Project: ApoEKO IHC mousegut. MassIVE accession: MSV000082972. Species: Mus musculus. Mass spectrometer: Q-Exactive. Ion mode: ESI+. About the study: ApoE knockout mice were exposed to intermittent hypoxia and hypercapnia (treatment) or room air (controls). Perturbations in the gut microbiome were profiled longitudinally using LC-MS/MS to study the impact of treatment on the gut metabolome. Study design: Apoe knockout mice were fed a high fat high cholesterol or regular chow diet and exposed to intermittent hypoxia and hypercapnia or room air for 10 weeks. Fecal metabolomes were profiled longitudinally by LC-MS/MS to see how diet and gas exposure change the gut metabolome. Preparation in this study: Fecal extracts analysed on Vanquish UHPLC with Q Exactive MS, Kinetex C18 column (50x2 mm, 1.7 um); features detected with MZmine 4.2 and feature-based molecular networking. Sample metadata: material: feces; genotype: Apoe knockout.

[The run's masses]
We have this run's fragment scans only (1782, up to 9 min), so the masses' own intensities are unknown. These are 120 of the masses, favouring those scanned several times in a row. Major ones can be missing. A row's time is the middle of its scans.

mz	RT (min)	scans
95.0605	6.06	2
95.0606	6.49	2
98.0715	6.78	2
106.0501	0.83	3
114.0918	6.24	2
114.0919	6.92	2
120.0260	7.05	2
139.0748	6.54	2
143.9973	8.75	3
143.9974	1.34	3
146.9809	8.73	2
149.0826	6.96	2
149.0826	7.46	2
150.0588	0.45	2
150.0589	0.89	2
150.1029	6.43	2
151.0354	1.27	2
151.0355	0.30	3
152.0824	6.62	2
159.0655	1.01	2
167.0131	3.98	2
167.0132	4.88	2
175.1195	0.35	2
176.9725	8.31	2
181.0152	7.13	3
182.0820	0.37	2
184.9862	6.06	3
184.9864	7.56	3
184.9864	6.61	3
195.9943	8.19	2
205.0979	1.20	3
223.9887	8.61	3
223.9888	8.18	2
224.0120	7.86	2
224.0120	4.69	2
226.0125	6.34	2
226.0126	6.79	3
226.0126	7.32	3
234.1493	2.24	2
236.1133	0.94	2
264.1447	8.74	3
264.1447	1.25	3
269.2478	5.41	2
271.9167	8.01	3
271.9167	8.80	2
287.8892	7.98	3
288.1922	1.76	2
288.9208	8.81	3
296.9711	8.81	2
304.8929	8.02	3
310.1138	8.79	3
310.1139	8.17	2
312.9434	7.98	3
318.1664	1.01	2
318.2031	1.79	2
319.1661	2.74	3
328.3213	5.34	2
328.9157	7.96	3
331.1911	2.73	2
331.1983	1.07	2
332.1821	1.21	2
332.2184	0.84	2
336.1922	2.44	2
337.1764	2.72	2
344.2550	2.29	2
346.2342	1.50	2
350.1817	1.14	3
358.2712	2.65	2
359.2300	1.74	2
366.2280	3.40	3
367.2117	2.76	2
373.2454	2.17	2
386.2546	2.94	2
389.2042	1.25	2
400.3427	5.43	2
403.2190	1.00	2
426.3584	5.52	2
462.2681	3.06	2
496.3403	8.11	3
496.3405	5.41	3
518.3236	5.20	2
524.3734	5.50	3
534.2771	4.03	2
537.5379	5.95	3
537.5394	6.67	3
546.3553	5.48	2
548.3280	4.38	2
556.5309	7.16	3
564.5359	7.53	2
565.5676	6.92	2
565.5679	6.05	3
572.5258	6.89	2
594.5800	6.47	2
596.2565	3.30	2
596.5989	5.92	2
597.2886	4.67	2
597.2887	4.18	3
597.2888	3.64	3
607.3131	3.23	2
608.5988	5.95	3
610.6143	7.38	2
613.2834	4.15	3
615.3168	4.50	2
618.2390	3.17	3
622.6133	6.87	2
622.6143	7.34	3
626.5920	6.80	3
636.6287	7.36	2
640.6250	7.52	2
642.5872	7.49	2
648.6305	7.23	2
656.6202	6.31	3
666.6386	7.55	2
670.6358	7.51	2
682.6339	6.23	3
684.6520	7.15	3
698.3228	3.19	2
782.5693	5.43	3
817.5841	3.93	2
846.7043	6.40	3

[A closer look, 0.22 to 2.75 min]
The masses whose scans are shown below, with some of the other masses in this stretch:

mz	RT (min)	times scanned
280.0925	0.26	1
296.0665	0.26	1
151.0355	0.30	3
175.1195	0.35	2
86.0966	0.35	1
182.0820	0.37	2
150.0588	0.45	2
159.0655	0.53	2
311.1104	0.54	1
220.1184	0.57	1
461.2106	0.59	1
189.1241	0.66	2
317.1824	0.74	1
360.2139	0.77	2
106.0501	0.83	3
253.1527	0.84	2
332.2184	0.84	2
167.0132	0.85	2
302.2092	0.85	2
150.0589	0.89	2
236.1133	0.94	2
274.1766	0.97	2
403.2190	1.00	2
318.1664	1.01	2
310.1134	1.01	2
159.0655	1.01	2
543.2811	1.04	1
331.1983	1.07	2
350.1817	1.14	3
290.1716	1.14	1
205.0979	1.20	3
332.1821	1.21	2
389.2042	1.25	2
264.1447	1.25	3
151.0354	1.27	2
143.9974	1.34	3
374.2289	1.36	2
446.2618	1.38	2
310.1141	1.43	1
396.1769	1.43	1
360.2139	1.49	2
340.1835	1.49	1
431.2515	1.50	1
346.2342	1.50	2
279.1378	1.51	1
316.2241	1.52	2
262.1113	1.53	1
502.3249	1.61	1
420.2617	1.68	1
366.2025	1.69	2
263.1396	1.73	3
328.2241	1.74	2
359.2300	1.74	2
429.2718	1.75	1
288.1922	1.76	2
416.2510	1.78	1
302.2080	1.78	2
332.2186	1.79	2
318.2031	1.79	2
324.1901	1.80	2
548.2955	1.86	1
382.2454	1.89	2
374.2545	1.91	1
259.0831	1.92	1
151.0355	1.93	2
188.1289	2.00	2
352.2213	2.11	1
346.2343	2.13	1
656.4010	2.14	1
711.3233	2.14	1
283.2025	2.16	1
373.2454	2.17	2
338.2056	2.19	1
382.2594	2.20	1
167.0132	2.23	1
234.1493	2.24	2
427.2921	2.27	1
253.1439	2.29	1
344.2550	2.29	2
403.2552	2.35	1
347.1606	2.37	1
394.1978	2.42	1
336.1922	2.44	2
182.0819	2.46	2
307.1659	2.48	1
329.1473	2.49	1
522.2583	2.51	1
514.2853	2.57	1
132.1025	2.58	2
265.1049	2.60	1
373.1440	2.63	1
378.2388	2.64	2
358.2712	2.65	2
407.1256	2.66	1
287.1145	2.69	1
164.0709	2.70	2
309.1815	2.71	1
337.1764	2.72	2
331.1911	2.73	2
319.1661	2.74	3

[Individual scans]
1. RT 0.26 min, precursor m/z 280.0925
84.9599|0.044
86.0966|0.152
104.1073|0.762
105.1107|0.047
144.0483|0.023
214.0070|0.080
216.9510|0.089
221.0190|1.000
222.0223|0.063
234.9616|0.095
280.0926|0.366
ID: C8H20NO6P, seen as [M+Na]+; assigned to Glycero-3-phosphocholine, C[N+](C)(C)CCOP(=O)([O-])OCC(O)CO. Likely class: Glycerophospholipids.
Peak assignments: 86.0966 = C5H12N+ | 104.1073 = C5H14NO+ choline | 221.0190 = C5H11NaO6P+ (*CCOP(=O)([O-])OCC(O)CO) | 280.0926 = C8H20NNaO6P+ precursor
Candidates for C8H20NO6P [M+Na]+, with the chance of each: Glycero-3-phosphocholine, C[N+](C)(C)CCOP(=O)([O-])OCC(O)CO (0.96) | other (0.04)

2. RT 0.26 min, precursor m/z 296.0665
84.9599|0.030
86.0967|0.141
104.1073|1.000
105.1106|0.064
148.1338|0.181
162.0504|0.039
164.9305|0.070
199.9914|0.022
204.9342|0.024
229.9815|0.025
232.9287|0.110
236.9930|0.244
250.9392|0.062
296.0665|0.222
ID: Elutes with scan 1, and the two masses fit one molecule, C8H20NO6P, as [M+Na]+ there and [M+K]+ here. C8H20NO6P, seen as [M+K]+; assigned to Glycero-3-phosphocholine, C[N+](C)(C)CCOP(=O)([O-])OCC(O)CO.
Peak assignments: 86.0967 = C5H12N+ | 104.1073 = C5H14NO+ choline | 148.1338 = C7H18NO2+ | 236.9930 = C5H11KO6P+ (*CCOP(=O)([O-])OCC(O)CO) | 296.0665 = C8H20KNO6P+ precursor
Candidates for C8H20NO6P [M+K]+, with the chance of each: Glycero-3-phosphocholine, C[N+](C)(C)CCOP(=O)([O-])OCC(O)CO (0.91) | other (0.09)

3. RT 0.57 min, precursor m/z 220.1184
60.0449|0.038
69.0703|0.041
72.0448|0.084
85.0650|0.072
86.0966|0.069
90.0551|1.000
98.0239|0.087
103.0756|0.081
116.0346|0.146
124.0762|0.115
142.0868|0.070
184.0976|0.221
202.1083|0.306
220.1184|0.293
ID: Neutral formula C9H17NO5 ([M+H]+); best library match pantothenic acid, SMILES CC(C)(CO)C(O)C(=O)NCCC(=O)O. (Organic oxygen compounds > Organooxygen compounds).
Peak assignments: 69.0703 = C5H9+ | 72.0448 = C3H6NO+ | 85.0650 = C5H9O+ | 86.0966 = C5H12N+ | 90.0551 = C3H8NO2+ | 98.0239 = C4H4NO2+ | 103.0756 = C5H11O2+ (*C(O)C(C)(C)CO) | 116.0346 = C4H6NO3+ (*C(=O)NCCC(=O)O) | 124.0762 = C7H10NO+ | 142.0868 = C7H12NO2+ (loss of C2H6O3) | 184.0976 = C9H14NO3+ (loss of 2 H2O) | 202.1083 = C9H16NO4+ (loss of H2O) | 220.1184 = C9H18NO5+ precursor

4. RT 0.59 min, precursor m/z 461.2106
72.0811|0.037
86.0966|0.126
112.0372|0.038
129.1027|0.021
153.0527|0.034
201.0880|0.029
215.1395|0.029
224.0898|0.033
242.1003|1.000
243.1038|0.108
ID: Elutes with scan 3, and the two masses fit one molecule, C9H17NO5, as [M+H]+ there and [2M+Na]+ here. So this ion is probably C18H34N2NaO10+.
Peak assignments: 86.0966 = C5H12N+ | 242.1003 = C9H17NNaO5+

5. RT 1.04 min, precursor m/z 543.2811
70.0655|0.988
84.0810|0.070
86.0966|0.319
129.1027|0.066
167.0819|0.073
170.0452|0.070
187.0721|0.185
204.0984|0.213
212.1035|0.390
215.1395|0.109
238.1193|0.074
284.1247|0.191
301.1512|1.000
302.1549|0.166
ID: C23H39N6O9+; most likely C23H38N6O9 as [M+H]+. No structure assigned.
Peak assignments: 70.0655 = C4H8N+ | 84.0810 = C5H10N+ | 86.0966 = C5H12N+ | 129.1027 = C6H13N2O+ | 167.0819 = C8H11N2O2+ | 170.0452 = C7H8NO4+ | 187.0721 = C7H11N2O4+ | 204.0984 = C7H14N3O4+ | 212.1035 = C9H14N3O3+ | 215.1395 = C10H19N2O3+ | 238.1193 = C11H16N3O3+ | 284.1247 = C12H18N3O5+

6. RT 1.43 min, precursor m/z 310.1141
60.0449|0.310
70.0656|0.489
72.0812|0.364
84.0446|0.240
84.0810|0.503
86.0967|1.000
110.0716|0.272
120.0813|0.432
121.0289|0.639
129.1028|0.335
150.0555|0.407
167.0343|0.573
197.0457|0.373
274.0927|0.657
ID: C11H20NO9+; most likely C11H19NO9 as [M+H]+. No structure assigned.
Peak assignments: 60.0449 = C2H6NO+ | 70.0656 = C4H8N+ | 72.0812 = C4H10N+ | 84.0446 = C4H6NO+ | 84.0810 = C5H10N+ | 86.0967 = C5H12N+ | 120.0813 = C8H10N+ | 121.0289 = C7H5O2+ | 150.0555 = C8H8NO2+ | 167.0343 = C8H7O4+ | 197.0457 = C9H9O5+ | 274.0927 = C11H16NO7+ (loss of 2 H2O)
Candidates for C11H19NO9 [M+H]+, with the chance of each: N-acetylneuraminate, CC(=O)NC1C(O)CC(O)(C(=O)O)OC1C(O)C(O)CO (0.28) | Aceneuramic acid, CC(=O)NC(C(O)CC(=O)C(=O)O)C(O)C(O)C(O)CO (0.11) | CC(=O)NC1C(O)CC2(OC1C(O)C(O)CO)OC2(O)O (0.06) | CC(=O)NC(C(O)C(O)CO)C1OC(O)(C(=O)O)CC1O (0.05) | CC(=O)NC1C(C(=O)O)OC(C(O)C(O)CO)C(O)C1O (0.04) | other (0.46)

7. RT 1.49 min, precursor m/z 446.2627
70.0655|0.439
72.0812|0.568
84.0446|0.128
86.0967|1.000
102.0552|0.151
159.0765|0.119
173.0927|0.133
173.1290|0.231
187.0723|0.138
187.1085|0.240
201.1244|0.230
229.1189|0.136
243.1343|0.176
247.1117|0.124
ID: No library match. No confident formula. Low-mass fragments fit 173.1290 C8H17N2O2+, 173.0927 C7H13N2O3+, 159.0765 C6H11N2O3+, 102.0552 C4H8NO2+, 86.0967 C5H12N+, 84.0446 C4H6NO+, 72.0812 C4H10N+, 70.0655 C4H8N+. Commonly read as 86.0967 (leucine or isoleucine immonium), 70.0655 (proline immonium), though other structures fit.

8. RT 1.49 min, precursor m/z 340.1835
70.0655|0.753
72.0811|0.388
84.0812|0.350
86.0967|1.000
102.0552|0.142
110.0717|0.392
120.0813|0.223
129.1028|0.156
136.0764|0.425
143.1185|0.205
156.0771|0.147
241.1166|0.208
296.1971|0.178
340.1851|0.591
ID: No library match. No confident formula. Low-mass fragments fit 156.0771 C6H10N3O2+, 143.1185 C7H15N2O+, 136.0764 C8H10NO+, 129.1028 C6H13N2O+, 120.0813 C8H10N+, 110.0717 C5H8N3+, 102.0552 C4H8NO2+, 86.0967 C5H12N+, 84.0812 C5H10N+, 72.0811 C4H10N+, 70.0655 C4H8N+. Commonly read as 136.0764 (tyrosine immonium), 120.0813 (phenylalanine immonium), 110.0717 (histidine immonium), though other structures fit.

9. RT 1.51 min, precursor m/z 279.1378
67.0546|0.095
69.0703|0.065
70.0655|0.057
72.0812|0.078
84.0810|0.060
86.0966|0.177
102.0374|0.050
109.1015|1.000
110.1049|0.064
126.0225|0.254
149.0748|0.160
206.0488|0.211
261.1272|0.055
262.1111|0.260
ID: Ion formula C11H23N2O4S+; adduct and structure open.
Peak assignments: 67.0546 = C5H7+ | 69.0703 = C5H9+ | 70.0655 = C4H8N+ | 72.0812 = C4H10N+ | 84.0810 = C5H10N+ | 86.0966 = C5H12N+ | 102.0374 = C4H8NS+ | 109.1015 = C8H13+ | 126.0225 = C2H8NO3S+ | 149.0748 = C5H13N2OS+ | 206.0488 = C7H12NO4S+ (loss of C4H11N) | 261.1272 = C11H21N2O3S+ (loss of H2O) | 262.1111 = C11H20NO4S+ (loss of NH3)

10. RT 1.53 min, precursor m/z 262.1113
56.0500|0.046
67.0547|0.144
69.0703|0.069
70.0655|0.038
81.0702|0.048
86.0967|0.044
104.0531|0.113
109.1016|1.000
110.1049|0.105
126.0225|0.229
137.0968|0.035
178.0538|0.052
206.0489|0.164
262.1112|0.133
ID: Ion formula C11H20NO4S+; adduct and structure open.
Peak assignments: 56.0500 = C3H6N+ | 67.0547 = C5H7+ | 69.0703 = C5H9+ | 81.0702 = C6H9+ | 86.0967 = C5H12N+ | 104.0531 = C4H10NS+ | 109.1016 = C8H13+ | 126.0225 = C2H8NO3S+ | 178.0538 = C6H12NO3S+ (loss of C5H8O) | 206.0489 = C7H12NO4S+ (loss of C4H8) | 262.1112 = C11H20NO4S+ precursor

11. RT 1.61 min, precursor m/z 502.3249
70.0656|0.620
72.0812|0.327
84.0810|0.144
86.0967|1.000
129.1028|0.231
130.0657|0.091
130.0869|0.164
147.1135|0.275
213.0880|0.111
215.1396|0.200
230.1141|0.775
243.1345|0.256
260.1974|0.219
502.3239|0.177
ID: C23H44N5O7+; most likely C23H43N5O7 as [M+H]+. No structure assigned. A better scan would help confirm this.
Peak assignments: 70.0656 = C4H8N+ | 72.0812 = C4H10N+ | 84.0810 = C5H10N+ | 86.0967 = C5H12N+ | 129.1028 = C6H13N2O+ | 130.0657 = C9H8N+ | 130.0869 = C6H12NO2+ | 147.1135 = C6H15N2O2+ | 213.0880 = C9H13N2O4+ | 215.1396 = C10H19N2O3+ | 230.1141 = C9H16N3O4+ | 243.1345 = C11H19N2O4+ | 260.1974 = C12H26N3O3+ | 502.3239 = C23H44N5O7+ precursor

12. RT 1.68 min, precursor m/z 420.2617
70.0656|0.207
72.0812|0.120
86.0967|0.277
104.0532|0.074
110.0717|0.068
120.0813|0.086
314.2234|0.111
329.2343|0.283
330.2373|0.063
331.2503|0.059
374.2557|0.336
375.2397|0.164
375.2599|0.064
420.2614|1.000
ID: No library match. Ranked ion formulas (unconfirmed): C21H34N5O4+, score 0.49. Losses from the precursor: CH3NO to 375.2397, CH2O2 to 374.2557. Low-mass fragments fit 120.0813 C8H10N+, 110.0717 C5H8N3+, 86.0967 C5H12N+, 72.0812 C4H10N+, 70.0656 C4H8N+. Commonly read as 120.0813 (phenylalanine immonium), 110.0717 (histidine immonium), 86.0967 (leucine or isoleucine immonium), though other structures fit.

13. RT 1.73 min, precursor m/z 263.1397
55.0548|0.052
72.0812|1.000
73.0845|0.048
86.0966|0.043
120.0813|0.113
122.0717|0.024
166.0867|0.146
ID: Ion formula C14H19N2O3+; adduct and structure open. Likely class: Carboxylic acids and derivatives. Possibly formed in the source.
Peak assignments: 55.0548 = C4H7+ | 72.0812 = C4H10N+ | 86.0966 = C5H12N+ | 120.0813 = C8H10N+ | 166.0867 = C9H12NO2+ (loss of C5H7NO)

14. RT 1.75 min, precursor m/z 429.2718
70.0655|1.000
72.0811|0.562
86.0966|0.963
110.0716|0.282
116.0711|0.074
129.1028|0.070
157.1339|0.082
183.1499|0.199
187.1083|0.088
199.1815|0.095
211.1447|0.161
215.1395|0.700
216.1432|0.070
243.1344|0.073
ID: Tentative composition C20H37N4O6+.
Peak assignments: 70.0655 = C4H8N+ | 72.0811 = C4H10N+ | 86.0966 = C5H12N+ | 110.0716 = C5H8N3+ | 116.0711 = C5H10NO2+ | 129.1028 = C6H13N2O+ | 157.1339 = C8H17N2O+ | 183.1499 = C10H19N2O+ | 187.1083 = C8H15N2O3+ | 199.1815 = C11H23N2O+ | 211.1447 = C11H19N2O2+ | 215.1395 = C10H19N2O3+ | 243.1344 = C11H19N2O4+

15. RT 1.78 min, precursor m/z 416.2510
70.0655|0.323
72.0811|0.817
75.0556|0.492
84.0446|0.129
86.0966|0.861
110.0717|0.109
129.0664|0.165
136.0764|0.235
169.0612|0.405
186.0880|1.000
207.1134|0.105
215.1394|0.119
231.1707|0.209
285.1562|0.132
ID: C18H34N5O6+; most likely C18H33N5O6 as [M+H]+. No structure assigned.
Peak assignments: 70.0655 = C4H8N+ | 72.0811 = C4H10N+ | 75.0556 = C2H7N2O+ | 84.0446 = C4H6NO+ | 86.0966 = C5H12N+ | 110.0717 = C5H8N3+ | 129.0664 = C5H9N2O2+ | 136.0764 = C8H10NO+ | 169.0612 = C7H9N2O3+ | 186.0880 = C7H12N3O3+ | 207.1134 = C11H15N2O2+ | 215.1394 = C10H19N2O3+ | 231.1707 = C11H23N2O3+ | 285.1562 = C12H21N4O4+

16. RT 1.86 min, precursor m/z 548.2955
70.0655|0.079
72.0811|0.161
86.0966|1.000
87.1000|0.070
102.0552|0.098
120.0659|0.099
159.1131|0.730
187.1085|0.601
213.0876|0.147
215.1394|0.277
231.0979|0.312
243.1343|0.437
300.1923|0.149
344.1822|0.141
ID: C23H42N5O10+; most likely C23H41N5O10 as [M+H]+. No structure assigned. Likely class: Carboxylic acids and derivatives.
Peak assignments: 70.0655 = C4H8N+ | 72.0811 = C4H10N+ | 86.0966 = C5H12N+ | 102.0552 = C4H8NO2+ | 120.0659 = C4H10NO3+ | 159.1131 = C7H15N2O2+ | 187.1085 = C8H15N2O3+ | 213.0876 = C9H13N2O4+ | 215.1394 = C10H19N2O3+ | 231.0979 = C9H15N2O5+ | 243.1343 = C11H19N2O4+ | 300.1923 = C14H26N3O4+ | 344.1822 = C15H26N3O6+
Candidates for C23H41N5O10 [M+H]+, with the chance of each: CC(C)CC(NC(=O)C(NC(=O)C(N)CO)C(C)C)C(=O)NC(CCC(=O)O)C(=O)NC(C(=O)O)C(C)O (in silico) (0.14) | other (0.86)

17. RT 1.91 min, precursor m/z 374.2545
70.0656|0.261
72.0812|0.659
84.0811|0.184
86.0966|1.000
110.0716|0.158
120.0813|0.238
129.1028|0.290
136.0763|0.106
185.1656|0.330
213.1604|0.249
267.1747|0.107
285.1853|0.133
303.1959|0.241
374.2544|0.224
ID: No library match. No confident formula. Low-mass fragments fit 136.0763 C8H10NO+, 129.1028 C6H13N2O+, 120.0813 C8H10N+, 110.0716 C5H8N3+, 86.0966 C5H12N+, 84.0811 C5H10N+, 72.0812 C4H10N+, 70.0656 C4H8N+. Commonly read as 120.0813 (phenylalanine immonium), 110.0716 (histidine immonium), 86.0966 (leucine or isoleucine immonium), though other structures fit.

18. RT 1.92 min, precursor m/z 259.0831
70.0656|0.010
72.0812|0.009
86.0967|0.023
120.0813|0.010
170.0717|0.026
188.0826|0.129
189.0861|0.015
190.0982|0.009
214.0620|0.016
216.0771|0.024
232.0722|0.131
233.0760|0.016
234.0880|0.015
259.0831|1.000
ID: C12H11N4O3+; most likely C12H10N4O3 as [M+H]+. No structure assigned. Likely class: Pteridines and derivatives.
Peak assignments: 170.0717 = C10H8N3+ (loss of C2H3NO3) | 188.0826 = C10H10N3O+ (loss of C2HNO2) | 214.0620 = C11H8N3O2+ (loss of CH3NO) | 216.0771 = C11H10N3O2+ (loss of HNCO) | 232.0722 = C11H10N3O3+ (loss of HCN) | 259.0831 = C12H11N4O3+ precursor
Candidates for C12H10N4O3 [M+H]+, with the chance of each: 11-hydroxylumichrome, Cc1cc2nc3[nH]c(=O)[nH]c(=O)c3nc2cc1CO (0.17) | 8-methoxy-7-methyl-1H-benzo[g]pteridine-2,4-dione, COc1cc2nc3[nH]c(=O)[nH]c(=O)c3nc2cc1C (0.04) | 8-(hydroxymethyl)-7-methyl-1H-benzo[g]pteridine-2,4-dione, Cc1cc2nc3c(=O)[nH]c(=O)nc-3[nH]c2cc1CO (in silico) (0.03) | other (0.76)

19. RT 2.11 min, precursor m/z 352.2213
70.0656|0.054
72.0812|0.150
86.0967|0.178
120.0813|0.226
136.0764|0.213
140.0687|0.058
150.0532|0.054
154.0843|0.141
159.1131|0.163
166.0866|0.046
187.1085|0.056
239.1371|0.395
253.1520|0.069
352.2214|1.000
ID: C16H31N3NaO4+; most likely C16H31N3O4 as [M+Na]+. No structure assigned.
Peak assignments: 70.0656 = C4H8N+ | 72.0812 = C4H10N+ | 86.0967 = C5H12N+ | 120.0813 = C8H10N+ | 136.0764 = C8H10NO+ | 140.0687 = C5H11NNaO2+ | 150.0532 = C6H9NNaO2+ | 154.0843 = C6H13NNaO2+ | 159.1131 = C7H15N2O2+ | 166.0866 = C9H12NO2+ | 187.1085 = C8H15N2O3+ | 239.1371 = C10H20N2NaO3+ | 253.1520 = C11H22N2NaO3+ (loss of C5H9NO) | 352.2214 = C16H31N3NaO4+ precursor

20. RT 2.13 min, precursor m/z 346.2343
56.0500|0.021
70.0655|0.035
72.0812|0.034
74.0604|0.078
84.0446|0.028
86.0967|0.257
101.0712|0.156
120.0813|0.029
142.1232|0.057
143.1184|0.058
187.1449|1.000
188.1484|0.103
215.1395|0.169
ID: Ion formula C16H32N3O5+; adduct and structure open.
Peak assignments: 74.0604 = C3H8NO+ | 86.0967 = C5H12N+ | 101.0712 = C4H9N2O+ | 142.1232 = C8H16NO+ | 143.1184 = C7H15N2O+ | 187.1449 = C9H19N2O2+ | 215.1395 = C10H19N2O3+

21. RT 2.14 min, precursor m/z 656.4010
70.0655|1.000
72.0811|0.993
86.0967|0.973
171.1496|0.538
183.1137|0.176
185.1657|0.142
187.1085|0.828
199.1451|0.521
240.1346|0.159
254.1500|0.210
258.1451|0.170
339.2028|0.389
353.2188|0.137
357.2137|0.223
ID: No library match. No confident formula. Low-mass fragments fit 171.1496 C9H19N2O+, 86.0967 C5H12N+, 72.0811 C4H10N+, 70.0655 C4H8N+. Commonly read as 86.0967 (leucine or isoleucine immonium), 70.0655 (proline immonium), though other structures fit.

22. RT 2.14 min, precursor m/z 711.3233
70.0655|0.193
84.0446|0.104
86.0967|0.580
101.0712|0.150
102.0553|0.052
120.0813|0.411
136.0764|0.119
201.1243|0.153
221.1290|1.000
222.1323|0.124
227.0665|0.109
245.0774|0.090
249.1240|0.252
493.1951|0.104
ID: C31H47N6O13+; most likely C31H46N6O13 as [M+H]+. No structure assigned. Likely class: Carboxylic acids and derivatives.
Peak assignments: 70.0655 = C4H8N+ | 84.0446 = C4H6NO+ | 86.0967 = C5H12N+ | 101.0712 = C4H9N2O+ | 102.0553 = C4H8NO2+ | 120.0813 = C8H10N+ | 136.0764 = C8H10NO+ | 201.1243 = C9H17N2O3+ | 221.1290 = C12H17N2O2+ | 227.0665 = C9H11N2O5+ | 245.0774 = C9H13N2O6+ | 249.1240 = C13H17N2O3+

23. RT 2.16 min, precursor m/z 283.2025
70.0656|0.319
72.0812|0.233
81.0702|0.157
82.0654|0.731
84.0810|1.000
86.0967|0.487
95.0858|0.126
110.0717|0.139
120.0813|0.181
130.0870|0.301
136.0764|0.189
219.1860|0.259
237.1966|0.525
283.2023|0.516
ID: Ion formula C15H27N2O3+; adduct and structure open. Likely class: Carboxylic acids and derivatives.
Peak assignments: 70.0656 = C4H8N+ | 72.0812 = C4H10N+ | 81.0702 = C6H9+ | 82.0654 = C5H8N+ | 84.0810 = C5H10N+ | 86.0967 = C5H12N+ | 95.0858 = C7H11+ | 120.0813 = C8H10N+ | 130.0870 = C6H12NO2+ | 136.0764 = C8H10NO+ | 219.1860 = C14H23N2+ (loss of CH2O2 + H2O) | 237.1966 = C14H25N2O+ (loss of CH2O2) | 283.2023 = C15H27N2O3+ precursor

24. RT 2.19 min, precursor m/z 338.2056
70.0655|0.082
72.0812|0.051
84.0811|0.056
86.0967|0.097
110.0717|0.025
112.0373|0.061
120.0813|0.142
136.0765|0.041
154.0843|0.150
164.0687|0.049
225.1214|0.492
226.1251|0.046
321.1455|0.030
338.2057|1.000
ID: C15H29N3NaO4+; most likely C15H29N3O4 as [M+Na]+. No structure assigned.
Peak assignments: 70.0655 = C4H8N+ | 72.0812 = C4H10N+ | 84.0811 = C5H10N+ | 86.0967 = C5H12N+ | 110.0717 = C5H8N3+ | 112.0373 = C3H7NNaO2+ | 120.0813 = C8H10N+ | 136.0765 = C8H10NO+ | 154.0843 = C6H13NNaO2+ | 164.0687 = C7H11NNaO2+ | 225.1214 = C9H18N2NaO3+ | 338.2057 = C15H29N3NaO4+ precursor

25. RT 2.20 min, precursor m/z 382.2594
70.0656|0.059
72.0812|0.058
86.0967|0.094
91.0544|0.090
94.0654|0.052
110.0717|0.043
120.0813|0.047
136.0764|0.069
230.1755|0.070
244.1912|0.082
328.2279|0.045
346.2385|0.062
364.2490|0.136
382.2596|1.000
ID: C21H36NO5+; most likely C21H35NO5 as [M+H]+. No structure assigned.
Peak assignments: 70.0656 = C4H8N+ | 72.0812 = C4H10N+ | 86.0967 = C5H12N+ | 91.0544 = C7H7+ | 94.0654 = C6H8N+ | 120.0813 = C8H10N+ | 136.0764 = C8H10NO+ | 230.1755 = C12H24NO3+ | 244.1912 = C13H26NO3+ | 328.2279 = C21H30NO2+ (loss of 3 H2O) | 346.2385 = C21H32NO3+ (loss of 2 H2O) | 364.2490 = C21H34NO4+ (loss of H2O) | 382.2596 = C21H36NO5+ precursor

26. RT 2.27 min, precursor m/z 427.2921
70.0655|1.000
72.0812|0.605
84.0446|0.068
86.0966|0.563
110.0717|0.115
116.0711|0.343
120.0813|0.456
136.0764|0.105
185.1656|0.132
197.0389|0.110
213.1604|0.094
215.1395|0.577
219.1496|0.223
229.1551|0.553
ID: C21H39N4O5+; most likely C21H38N4O5 as [M+H]+. No structure assigned. Likely class: Polypeptides.
Peak assignments: 70.0655 = C4H8N+ | 72.0812 = C4H10N+ | 84.0446 = C4H6NO+ | 86.0966 = C5H12N+ | 110.0717 = C5H8N3+ | 116.0711 = C5H10NO2+ | 120.0813 = C8H10N+ | 136.0764 = C8H10NO+ | 185.1656 = C10H21N2O+ | 213.1604 = C11H21N2O2+ | 215.1395 = C10H19N2O3+ | 219.1496 = C13H19N2O+ | 229.1551 = C11H21N2O3+

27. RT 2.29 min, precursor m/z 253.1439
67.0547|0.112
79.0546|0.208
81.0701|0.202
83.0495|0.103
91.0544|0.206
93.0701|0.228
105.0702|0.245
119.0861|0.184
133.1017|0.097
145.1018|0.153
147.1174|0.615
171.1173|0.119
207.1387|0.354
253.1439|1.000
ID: C14H21O4+; most likely C14H20O4 as [M+H]+. No structure assigned.
Peak assignments: 67.0547 = C5H7+ | 79.0546 = C6H7+ | 81.0701 = C6H9+ | 83.0495 = C5H7O+ | 91.0544 = C7H7+ | 93.0701 = C7H9+ | 105.0702 = C8H9+ | 119.0861 = C9H11+ | 133.1017 = C10H13+ | 145.1018 = C11H13+ | 147.1174 = C11H15+ | 171.1173 = C13H15+ | 207.1387 = C13H19O2+ (loss of CH2O2) | 253.1439 = C14H21O4+ precursor

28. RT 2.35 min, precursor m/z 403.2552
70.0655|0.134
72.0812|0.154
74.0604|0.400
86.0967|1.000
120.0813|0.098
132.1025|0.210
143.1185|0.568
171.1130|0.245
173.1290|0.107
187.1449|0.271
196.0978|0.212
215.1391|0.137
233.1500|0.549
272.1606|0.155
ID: C18H35N4O6+; most likely C18H34N4O6 as [M+H]+. No structure assigned.
Peak assignments: 70.0655 = C4H8N+ | 72.0812 = C4H10N+ | 74.0604 = C3H8NO+ | 86.0967 = C5H12N+ | 120.0813 = C8H10N+ | 132.1025 = C6H14NO2+ | 143.1185 = C7H15N2O+ | 171.1130 = C8H15N2O2+ | 173.1290 = C8H17N2O2+ | 187.1449 = C9H19N2O2+ | 196.0978 = C10H14NO3+ | 215.1391 = C10H19N2O3+ | 233.1500 = C10H21N2O4+ | 272.1606 = C12H22N3O4+

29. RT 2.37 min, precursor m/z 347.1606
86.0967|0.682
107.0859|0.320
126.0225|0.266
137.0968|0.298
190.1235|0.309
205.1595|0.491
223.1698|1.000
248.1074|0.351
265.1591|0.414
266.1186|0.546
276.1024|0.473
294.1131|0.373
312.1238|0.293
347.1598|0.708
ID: Formula only (level 4): C18H22N2O5, [M+H]+.
Peak assignments: 86.0967 = C5H12N+ | 107.0859 = C8H11+ | 137.0968 = C9H13O+ | 190.1235 = C12H16NO+ | 205.1595 = C14H21O+ | 248.1074 = C17H14NO+ | 266.1186 = C17H16NO2+ | 276.1024 = C18H14NO2+ | 294.1131 = C18H16NO3+ (loss of 2 H2O + NH3) | 312.1238 = C18H18NO4+ (loss of H2O + NH3) | 347.1598 = C18H23N2O5+ precursor

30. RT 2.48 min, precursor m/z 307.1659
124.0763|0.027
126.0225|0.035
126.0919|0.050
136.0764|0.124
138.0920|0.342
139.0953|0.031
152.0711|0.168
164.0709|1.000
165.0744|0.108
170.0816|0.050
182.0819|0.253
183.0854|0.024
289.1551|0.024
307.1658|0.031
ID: Ion formula C16H23N2O4+; adduct and structure open.
Peak assignments: 126.0919 = C7H12NO+ | 136.0764 = C8H10NO+ | 138.0920 = C8H12NO+ | 152.0711 = C8H10NO2+ | 164.0709 = C9H10NO2+ | 170.0816 = C8H12NO3+ | 182.0819 = C9H12NO3+ | 307.1658 = C16H23N2O4+ precursor

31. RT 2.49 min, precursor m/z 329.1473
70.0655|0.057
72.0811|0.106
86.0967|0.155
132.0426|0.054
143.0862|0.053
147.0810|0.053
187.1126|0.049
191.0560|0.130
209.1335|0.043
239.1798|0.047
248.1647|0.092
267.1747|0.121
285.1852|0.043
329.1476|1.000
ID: Ion formula C16H22N2NaO4+; adduct and structure open. This ion alone may not settle the call.
Peak assignments: 70.0655 = C4H8N+ | 72.0811 = C4H10N+ | 86.0967 = C5H12N+ | 132.0426 = C6H7NNaO+ | 143.0862 = C11H11+ | 147.0810 = C10H11O+ | 187.1126 = C13H15O+ | 191.0560 = C8H10NNaO3+• | 248.1647 = C15H22NO2+ (loss of CNNaO2) | 329.1476 = C16H22N2NaO4+ precursor

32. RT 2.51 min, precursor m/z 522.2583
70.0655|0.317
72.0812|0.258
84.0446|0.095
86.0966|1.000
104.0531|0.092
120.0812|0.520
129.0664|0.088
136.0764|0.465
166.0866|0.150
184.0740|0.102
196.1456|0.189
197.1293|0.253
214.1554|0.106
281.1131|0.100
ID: C24H36N5O8+; most likely C24H35N5O8 as [M+H]+. No structure assigned. Likely class: Polypeptides.
Peak assignments: 70.0655 = C4H8N+ | 72.0812 = C4H10N+ | 84.0446 = C4H6NO+ | 86.0966 = C5H12N+ | 120.0812 = C8H10N+ | 129.0664 = C5H9N2O2+ | 136.0764 = C8H10NO+ | 166.0866 = C9H12NO2+ | 196.1456 = C10H18N3O+ | 197.1293 = C10H17N2O2+ | 214.1554 = C10H20N3O2+ | 281.1131 = C13H17N2O5+
Candidates for C24H35N5O8 [M+H]+, with the chance of each: CC(C)CC(NC(=O)C(N)CCC(N)=O)C(=O)NC(CC(=O)O)C(=O)NC(Cc1ccccc1)C(=O)O (in silico) (0.15) | CCC(C)C(NC(=O)C(N)CCC(N)=O)C(=O)NC(CC(=O)O)C(=O)NC(Cc1ccccc1)C(=O)O (in silico) (0.05) | other (0.80)

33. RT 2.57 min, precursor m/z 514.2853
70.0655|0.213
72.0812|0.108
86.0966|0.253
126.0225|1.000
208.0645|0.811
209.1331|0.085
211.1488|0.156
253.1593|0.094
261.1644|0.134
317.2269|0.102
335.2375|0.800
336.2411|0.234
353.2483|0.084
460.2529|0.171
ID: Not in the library, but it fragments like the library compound (CC(CCC(=O)NCCS(=O)(=O)O)C1C(O)CC2C3C(O)CC4CC(O)CCC4(C)C3CCC21C) offset by -2.0157 = -H2. So [M+H]+ of C26H43NO7S. The formula is firmer than the structure.
Peak assignments: 126.0225 = C2H8NO3S+ | 208.0645 = C7H14NO4S+ | 209.1331 = C16H17+ | 211.1488 = C16H19+ | 261.1644 = C20H21+ | 317.2269 = C24H29+ | 335.2375 = C24H31O+ | 460.2529 = C26H38NO4S+ (loss of 3 H2O)

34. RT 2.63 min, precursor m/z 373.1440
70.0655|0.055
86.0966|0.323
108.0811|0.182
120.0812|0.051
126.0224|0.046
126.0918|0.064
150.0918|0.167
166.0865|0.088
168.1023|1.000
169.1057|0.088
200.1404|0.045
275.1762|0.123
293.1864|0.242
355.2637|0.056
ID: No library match. Ranked ion formulas (unconfirmed): C16H25N2O6S+, score 0.13. Losses from the precursor: SO3 to 293.1864. Low-mass fragments fit 150.0918 C9H12NO+, 126.0918 C7H12NO+, 120.0812 C8H10N+, 108.0811 C7H10N+, 86.0966 C5H12N+, 70.0655 C4H8N+. Commonly read as 86.0966 (leucine or isoleucine immonium), though other structures fit.

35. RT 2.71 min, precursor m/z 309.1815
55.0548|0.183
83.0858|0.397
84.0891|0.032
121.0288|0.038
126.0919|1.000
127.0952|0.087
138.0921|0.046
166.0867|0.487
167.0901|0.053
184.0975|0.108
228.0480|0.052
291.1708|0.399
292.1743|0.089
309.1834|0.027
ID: Formula C16H24N2O4 ([M+H]+), rings plus double bonds: 6. No structure assigned.
Peak assignments: 55.0548 = C4H7+ | 83.0858 = C6H11+ | 126.0919 = C7H12NO+ | 138.0921 = C8H12NO+ | 166.0867 = C9H12NO2+ | 184.0975 = C9H14NO3+ | 291.1708 = C16H23N2O3+ (loss of H2O) | 309.1834 = C16H25N2O4+ precursor

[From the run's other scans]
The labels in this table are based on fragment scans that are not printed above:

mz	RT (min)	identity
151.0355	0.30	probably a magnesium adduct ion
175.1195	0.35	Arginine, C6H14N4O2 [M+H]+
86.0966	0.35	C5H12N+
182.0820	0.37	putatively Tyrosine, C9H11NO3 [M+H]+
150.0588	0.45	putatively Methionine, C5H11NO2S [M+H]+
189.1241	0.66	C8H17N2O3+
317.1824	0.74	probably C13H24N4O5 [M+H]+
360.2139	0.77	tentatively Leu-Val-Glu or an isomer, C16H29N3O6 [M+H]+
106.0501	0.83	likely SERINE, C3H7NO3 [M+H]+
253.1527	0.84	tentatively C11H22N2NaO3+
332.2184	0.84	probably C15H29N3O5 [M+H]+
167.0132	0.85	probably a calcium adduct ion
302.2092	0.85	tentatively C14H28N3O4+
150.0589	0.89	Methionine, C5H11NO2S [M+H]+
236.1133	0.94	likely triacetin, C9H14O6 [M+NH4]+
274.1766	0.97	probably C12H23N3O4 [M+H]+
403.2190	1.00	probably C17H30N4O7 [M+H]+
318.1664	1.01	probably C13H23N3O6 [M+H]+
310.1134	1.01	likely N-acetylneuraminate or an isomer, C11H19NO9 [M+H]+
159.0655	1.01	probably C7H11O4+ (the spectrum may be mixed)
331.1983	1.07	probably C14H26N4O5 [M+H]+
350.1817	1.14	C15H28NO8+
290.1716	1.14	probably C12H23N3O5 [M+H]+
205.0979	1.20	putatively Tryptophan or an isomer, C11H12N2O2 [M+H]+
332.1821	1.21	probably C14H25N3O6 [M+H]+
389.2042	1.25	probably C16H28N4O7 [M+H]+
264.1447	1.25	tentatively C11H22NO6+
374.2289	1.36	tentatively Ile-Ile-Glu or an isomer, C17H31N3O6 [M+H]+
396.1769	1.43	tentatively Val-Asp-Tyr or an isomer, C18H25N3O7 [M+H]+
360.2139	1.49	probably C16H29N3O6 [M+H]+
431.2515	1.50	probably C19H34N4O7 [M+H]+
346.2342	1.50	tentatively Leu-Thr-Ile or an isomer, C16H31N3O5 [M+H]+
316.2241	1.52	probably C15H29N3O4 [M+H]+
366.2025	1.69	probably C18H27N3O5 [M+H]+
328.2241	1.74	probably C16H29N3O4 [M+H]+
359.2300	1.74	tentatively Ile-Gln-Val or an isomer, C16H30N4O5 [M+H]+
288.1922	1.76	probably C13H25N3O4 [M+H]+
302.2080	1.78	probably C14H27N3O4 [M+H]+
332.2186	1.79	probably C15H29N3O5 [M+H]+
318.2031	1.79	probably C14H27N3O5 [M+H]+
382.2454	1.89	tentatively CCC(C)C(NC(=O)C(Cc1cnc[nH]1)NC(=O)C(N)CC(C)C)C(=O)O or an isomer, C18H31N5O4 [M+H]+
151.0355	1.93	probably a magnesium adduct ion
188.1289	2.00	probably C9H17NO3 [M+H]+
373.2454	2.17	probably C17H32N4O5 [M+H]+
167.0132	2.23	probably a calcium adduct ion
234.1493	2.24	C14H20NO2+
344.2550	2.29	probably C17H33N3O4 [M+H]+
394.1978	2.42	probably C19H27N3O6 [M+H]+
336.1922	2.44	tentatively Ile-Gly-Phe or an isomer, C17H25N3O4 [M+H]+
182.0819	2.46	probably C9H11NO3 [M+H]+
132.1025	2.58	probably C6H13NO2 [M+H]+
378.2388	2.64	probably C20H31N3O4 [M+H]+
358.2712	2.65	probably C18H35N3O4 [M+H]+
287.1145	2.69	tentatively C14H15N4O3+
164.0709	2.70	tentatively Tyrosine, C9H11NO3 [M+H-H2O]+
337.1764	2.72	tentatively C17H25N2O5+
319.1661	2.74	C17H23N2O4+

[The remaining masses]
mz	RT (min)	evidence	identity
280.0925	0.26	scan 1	Glycero-3-phosphocholine, C8H20NO6P [M+Na]+
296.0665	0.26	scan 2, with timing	probably [M+K]+ of the molecule that gives 280.0925 (Glycero-3-phosphocholine)
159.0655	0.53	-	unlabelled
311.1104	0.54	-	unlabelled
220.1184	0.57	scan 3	putatively pantothenic acid, C9H17NO5 [M+H]+
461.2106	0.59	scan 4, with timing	probably [2M+Na]+ of the molecule that gives 220.1184 (putatively pantothenic acid)
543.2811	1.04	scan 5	probably C23H38N6O9 [M+H]+
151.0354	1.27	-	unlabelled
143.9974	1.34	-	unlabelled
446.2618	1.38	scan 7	unlabelled
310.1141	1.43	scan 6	probably C11H19NO9 [M+H]+
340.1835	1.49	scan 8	unlabelled
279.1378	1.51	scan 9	C11H23N2O4S+
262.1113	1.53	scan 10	C11H20NO4S+
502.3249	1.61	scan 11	probably C23H43N5O7 [M+H]+
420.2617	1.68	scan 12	unlabelled
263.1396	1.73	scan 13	C14H19N2O3+
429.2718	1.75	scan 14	tentatively C20H37N4O6+
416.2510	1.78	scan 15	probably C18H33N5O6 [M+H]+
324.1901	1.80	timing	probably [M+Na]+ of the molecule that gives 302.2080 (C14H27N3O4)
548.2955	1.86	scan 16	probably C23H41N5O10 [M+H]+
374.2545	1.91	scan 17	unlabelled
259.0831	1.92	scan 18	probably C12H10N4O3 [M+H]+
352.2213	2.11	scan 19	probably C16H31N3O4 [M+Na]+
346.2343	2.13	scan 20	C16H32N3O5+
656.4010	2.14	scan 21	unlabelled
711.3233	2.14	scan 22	probably C31H46N6O13 [M+H]+
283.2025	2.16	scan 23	C15H27N2O3+
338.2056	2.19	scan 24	probably C15H29N3O4 [M+Na]+
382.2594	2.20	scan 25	probably C21H35NO5 [M+H]+
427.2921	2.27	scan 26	probably C21H38N4O5 [M+H]+
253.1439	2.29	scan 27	probably C14H20O4 [M+H]+
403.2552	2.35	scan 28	probably C18H34N4O6 [M+H]+
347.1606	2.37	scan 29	probably C18H22N2O5 [M+H]+
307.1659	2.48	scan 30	C16H23N2O4+
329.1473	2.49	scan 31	probably C16H22N2NaO4+
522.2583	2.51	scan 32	probably C24H35N5O8 [M+H]+
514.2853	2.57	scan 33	probably C26H43NO7S [M+H]+
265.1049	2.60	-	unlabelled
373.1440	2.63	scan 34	unlabelled
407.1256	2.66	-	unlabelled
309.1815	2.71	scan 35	probably C16H24N2O4 [M+H]+
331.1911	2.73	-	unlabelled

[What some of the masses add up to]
- At 0.26 min, 2 masses probably come from one molecule, Glycero-3-phosphocholine (C8H20NO6P): 280.0925 [M+Na]+ and 296.0665 [M+K]+.
- At 0.57 min, 2 masses probably come from one molecule, putatively pantothenic acid (C9H17NO5): 220.1184 [M+H]+ and 461.2106 [2M+Na]+.
- At 1.78 min, 2 masses probably come from one molecule, C14H27N3O4: 302.2080 [M+H]+ and 324.1901 [M+Na]+.